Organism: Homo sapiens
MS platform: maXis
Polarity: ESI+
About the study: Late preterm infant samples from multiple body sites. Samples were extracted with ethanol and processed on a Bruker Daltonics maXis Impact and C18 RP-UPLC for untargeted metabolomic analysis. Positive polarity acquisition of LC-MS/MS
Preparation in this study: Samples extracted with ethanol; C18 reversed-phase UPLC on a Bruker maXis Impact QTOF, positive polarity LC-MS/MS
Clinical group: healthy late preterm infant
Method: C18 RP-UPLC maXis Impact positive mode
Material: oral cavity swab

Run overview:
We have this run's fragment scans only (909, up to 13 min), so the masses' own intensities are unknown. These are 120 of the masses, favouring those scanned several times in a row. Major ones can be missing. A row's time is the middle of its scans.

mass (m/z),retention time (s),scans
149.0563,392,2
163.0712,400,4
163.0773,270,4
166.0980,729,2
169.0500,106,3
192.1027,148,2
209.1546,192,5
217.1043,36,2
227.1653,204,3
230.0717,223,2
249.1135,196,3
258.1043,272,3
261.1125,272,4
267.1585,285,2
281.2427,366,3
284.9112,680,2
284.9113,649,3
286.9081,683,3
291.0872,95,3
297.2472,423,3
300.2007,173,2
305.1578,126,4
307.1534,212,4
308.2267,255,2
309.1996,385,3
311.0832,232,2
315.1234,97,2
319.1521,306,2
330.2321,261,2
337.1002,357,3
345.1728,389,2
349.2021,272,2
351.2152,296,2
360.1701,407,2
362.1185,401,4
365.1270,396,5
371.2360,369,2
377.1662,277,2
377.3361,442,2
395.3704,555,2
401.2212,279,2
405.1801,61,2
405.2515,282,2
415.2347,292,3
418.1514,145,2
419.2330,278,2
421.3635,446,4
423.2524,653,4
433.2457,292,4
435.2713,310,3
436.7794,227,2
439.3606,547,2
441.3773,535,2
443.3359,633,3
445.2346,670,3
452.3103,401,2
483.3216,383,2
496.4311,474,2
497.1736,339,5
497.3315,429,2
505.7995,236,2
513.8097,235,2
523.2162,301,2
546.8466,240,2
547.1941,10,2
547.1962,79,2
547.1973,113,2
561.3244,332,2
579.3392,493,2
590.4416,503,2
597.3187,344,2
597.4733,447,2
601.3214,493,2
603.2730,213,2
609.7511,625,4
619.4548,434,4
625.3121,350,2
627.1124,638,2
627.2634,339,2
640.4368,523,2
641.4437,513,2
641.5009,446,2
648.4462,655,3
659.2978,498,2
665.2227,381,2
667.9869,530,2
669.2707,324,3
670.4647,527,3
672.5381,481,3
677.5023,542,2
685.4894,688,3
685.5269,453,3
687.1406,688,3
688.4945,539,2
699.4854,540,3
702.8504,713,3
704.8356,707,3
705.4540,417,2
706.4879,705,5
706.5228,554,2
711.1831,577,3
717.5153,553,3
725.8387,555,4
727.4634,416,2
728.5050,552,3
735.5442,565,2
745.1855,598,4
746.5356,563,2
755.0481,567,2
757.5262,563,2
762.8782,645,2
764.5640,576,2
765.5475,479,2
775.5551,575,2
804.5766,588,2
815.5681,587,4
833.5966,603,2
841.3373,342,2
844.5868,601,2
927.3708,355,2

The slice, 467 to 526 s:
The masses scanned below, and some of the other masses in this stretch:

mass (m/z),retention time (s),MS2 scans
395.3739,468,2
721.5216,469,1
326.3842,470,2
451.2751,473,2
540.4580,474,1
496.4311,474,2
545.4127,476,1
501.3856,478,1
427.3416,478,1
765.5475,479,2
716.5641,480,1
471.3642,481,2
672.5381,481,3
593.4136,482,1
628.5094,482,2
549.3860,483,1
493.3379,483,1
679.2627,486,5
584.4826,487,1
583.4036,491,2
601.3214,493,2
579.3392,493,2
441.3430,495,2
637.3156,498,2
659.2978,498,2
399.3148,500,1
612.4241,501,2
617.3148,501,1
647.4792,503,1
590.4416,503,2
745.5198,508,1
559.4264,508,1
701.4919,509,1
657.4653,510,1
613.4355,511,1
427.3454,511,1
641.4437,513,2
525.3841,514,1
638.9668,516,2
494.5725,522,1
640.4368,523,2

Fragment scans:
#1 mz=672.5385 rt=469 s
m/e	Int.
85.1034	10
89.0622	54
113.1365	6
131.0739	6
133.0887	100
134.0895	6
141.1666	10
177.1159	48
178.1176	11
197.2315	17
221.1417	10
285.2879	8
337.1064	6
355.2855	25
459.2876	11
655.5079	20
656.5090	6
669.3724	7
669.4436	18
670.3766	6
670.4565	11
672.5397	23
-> Neutral losses: NH3 to 655.5079. Fragments with one fitting formula: 85.1034 C6H13+. Formula: undetermined. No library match.

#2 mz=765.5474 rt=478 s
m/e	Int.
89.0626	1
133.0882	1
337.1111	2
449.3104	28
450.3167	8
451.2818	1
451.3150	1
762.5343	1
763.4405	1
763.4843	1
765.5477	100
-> Ion formula probably C42H79NaO8P+. This ion alone may not settle the call.

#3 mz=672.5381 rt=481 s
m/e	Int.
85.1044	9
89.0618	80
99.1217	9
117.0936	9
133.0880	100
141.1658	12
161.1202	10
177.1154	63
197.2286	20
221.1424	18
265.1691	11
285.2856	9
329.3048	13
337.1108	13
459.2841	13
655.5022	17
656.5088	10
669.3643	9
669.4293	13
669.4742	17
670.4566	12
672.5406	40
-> Ion formula probably C38H74NO8+. This scan alone may not settle the call. (p = 0.73).
Peak assignments: 141.1658 C10H21+ | 197.2286 C14H29+ | 329.3048 C20H41O3+ | 656.5088 C37H70NO8+ loss of CH4 | 672.5406 C38H74NO8+ (precursor)

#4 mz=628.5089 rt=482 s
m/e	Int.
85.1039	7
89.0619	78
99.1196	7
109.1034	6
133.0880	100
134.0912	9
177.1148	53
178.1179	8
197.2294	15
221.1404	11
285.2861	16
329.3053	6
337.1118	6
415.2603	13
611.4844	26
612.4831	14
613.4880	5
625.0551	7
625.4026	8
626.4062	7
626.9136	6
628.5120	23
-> Ion C32H70NO10+, likely [M+NH4]+ of C32H66O10; structure open. This scan alone may not settle the call. (p = 0.72).
Peak assignments: 89.0619 C4H9O2+ | 109.1034 C8H13+ | 133.0880 C6H13O3+ | 177.1148 C8H17O4+ | 197.2294 C14H29+ | 221.1404 C10H21O5+ | 329.3053 C20H41O3+ | 415.2603 C18H39O10+
Structure candidates for C32H66O10 [M+NH4]+, most likely first: CCCCCCCCCCCCCCOCCOCCOCCOCCOCCOCCOCCOCCOCCO (0.35) | CCCCCCCCOCCOCCOCCOCCOCCOCCOCCOCCOCCOCCCCCC (0.04) | CCCCCCCOCCOCCOCCOCCOCCOCCOCCOCCOCCOCCCCCCC (0.04) | none of these (0.57)

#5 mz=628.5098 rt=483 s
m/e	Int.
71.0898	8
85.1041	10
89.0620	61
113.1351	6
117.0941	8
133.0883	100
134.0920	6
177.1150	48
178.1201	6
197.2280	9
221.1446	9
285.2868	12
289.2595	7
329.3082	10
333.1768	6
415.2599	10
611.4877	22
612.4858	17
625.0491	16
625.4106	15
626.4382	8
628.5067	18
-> Ion formula probably C32H70NO10+. This scan alone may not settle the call.

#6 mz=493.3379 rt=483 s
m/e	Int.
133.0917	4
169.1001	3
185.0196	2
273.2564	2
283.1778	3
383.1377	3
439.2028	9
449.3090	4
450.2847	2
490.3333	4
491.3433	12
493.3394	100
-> Ion formula probably C29H46N2NaO3+. This ion alone may not settle the call.

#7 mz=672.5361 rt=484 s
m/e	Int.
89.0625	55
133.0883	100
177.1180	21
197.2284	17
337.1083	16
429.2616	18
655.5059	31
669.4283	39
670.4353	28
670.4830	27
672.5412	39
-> Ion formula probably C34H74NO11+. This scan alone may not settle the call.

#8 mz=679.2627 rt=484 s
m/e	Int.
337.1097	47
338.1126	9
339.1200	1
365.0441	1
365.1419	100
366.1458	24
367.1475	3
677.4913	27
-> Formula candidates: C33H43O15+ 0.32. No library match.

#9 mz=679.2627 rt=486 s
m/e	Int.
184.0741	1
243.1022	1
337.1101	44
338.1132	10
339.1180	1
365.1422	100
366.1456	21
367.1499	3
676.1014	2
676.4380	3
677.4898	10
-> Formula candidates: C33H43O15+ 0.35. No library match.

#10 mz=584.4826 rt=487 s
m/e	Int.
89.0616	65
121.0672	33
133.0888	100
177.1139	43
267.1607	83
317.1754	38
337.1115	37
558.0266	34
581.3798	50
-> Ion formula probably C30H66NO9+. This scan alone may not settle the call. (p = 0.66).
Peak assignments: 89.0616 C4H9O2+ | 121.0672 C8H9O+ | 177.1139 C8H17O4+ | 267.1607 C15H23O4+

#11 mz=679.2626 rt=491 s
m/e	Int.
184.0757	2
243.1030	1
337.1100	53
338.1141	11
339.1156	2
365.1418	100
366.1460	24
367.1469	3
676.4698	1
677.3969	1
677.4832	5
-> Formula candidates: C33H43O15+ 0.41. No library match.

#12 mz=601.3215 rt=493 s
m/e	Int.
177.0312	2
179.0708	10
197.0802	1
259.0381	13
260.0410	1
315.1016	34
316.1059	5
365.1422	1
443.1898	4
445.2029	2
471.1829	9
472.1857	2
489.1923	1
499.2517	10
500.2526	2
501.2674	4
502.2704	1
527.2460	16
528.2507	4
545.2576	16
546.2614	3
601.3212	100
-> Ion C28H51NaO10P+, likely [M+Na]+ of C28H51O10P; structure open. This scan alone may not settle the call. (p = 0.73).
Peak assignments: 471.1829 C20H33NaO9P+ | 527.2460 C24H41NaO9P+ loss of C4H10O | 545.2576 C24H43NaO10P+ loss of C4H8 | 601.3212 C28H51NaO10P+ (precursor)

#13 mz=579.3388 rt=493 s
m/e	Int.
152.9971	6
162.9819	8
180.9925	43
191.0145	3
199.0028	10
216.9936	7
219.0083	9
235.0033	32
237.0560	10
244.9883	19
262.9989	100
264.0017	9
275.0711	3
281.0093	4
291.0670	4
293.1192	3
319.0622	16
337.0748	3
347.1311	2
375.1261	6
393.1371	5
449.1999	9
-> Comes out with scan 12, and the two masses fit one molecule, C28H51O10P, as [M+Na]+ there and [M+H]+ here. So this ion is probably C28H52O10P+.

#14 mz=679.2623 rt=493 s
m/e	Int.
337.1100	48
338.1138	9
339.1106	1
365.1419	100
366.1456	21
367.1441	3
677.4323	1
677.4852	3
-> Formula candidates: C33H43O15+ 0.41; C31H44NaO15+ 0.08. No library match.

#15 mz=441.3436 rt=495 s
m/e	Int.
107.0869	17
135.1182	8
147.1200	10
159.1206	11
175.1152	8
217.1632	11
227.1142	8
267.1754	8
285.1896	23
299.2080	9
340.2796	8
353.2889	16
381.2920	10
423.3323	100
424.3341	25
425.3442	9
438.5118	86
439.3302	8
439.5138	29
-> Ion formula C29H45O3+; adduct and structure open. This scan alone may not settle the call.

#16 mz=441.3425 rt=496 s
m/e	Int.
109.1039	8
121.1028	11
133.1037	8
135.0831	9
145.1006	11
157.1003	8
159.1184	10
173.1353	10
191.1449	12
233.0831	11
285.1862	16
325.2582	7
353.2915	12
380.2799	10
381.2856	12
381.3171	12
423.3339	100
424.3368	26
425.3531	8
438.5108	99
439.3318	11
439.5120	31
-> Ion formula C29H45O3+; adduct and structure open. This scan alone may not settle the call.

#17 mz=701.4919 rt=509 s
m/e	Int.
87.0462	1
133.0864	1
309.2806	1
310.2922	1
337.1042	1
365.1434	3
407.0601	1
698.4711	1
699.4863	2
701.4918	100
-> Ion formula probably C36H70NaO11+. This scan alone may not settle the call.

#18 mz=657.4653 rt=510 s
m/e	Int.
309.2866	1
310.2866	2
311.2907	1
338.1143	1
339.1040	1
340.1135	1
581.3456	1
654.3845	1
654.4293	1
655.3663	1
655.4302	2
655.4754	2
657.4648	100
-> Ion formula probably C34H66NaO10+. This scan alone may not settle the call.

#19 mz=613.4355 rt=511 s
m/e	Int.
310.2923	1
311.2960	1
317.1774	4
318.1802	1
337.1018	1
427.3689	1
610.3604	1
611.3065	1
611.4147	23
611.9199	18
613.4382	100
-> Ion formula probably C32H62NaO9+. This ion alone may not settle the call.

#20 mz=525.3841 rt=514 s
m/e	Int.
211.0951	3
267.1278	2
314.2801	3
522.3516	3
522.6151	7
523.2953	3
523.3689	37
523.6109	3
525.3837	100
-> Ion formula probably C28H54NaO7+. This scan alone may not settle the call.

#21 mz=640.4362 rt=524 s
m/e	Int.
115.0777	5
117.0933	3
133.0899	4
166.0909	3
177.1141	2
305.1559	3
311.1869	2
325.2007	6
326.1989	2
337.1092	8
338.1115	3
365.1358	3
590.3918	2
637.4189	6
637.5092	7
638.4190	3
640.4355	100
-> Fragments with one fitting formula: 117.0933 C6H13O2+, 115.0777 C6H11O2+. Formula: undetermined. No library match.

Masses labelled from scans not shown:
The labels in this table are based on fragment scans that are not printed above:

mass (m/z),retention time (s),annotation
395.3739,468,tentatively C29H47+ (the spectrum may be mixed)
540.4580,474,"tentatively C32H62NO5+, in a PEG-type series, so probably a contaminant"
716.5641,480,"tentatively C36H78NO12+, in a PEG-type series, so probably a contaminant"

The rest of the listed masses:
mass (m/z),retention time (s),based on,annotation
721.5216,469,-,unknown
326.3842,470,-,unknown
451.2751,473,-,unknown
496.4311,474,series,"probably a PEG-type polymer or detergent, in a series with steps of C2H4O"
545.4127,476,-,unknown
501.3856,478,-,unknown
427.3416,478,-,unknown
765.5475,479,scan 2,tentatively C42H79NaO8P+
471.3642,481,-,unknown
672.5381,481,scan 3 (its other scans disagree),"tentatively C38H74NO8+, in a PEG-type series, so probably a contaminant"
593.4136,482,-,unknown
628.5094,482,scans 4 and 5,"probably C32H66O10 [M+NH4]+, in a PEG-type series, so probably a contaminant"
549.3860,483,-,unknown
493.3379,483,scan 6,tentatively C29H46N2NaO3+
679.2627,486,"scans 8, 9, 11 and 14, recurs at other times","unknown (perhaps background, or a peak's tail)"
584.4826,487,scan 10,"tentatively C30H66NO9+, in a PEG-type series, so probably a contaminant"
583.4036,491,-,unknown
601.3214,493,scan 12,probably C28H51O10P [M+Na]+
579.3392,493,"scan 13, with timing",probably [M+H]+ of the molecule that gives 601.3214 (C28H51O10P)
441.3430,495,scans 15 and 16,probably C29H45O3+
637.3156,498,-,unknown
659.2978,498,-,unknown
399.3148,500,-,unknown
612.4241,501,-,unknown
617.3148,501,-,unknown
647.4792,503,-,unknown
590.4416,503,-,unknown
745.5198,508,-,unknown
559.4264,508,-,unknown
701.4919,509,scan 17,tentatively C36H70NaO11+
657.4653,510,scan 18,tentatively C34H66NaO10+
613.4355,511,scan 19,tentatively C32H62NaO9+
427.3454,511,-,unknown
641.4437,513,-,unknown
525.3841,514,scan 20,tentatively C28H54NaO7+
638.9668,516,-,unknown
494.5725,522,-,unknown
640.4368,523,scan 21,unknown

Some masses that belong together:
- At 493 s, 2 masses probably come from one molecule, C28H51O10P: 601.3214 [M+Na]+ and 579.3392 [M+H]+.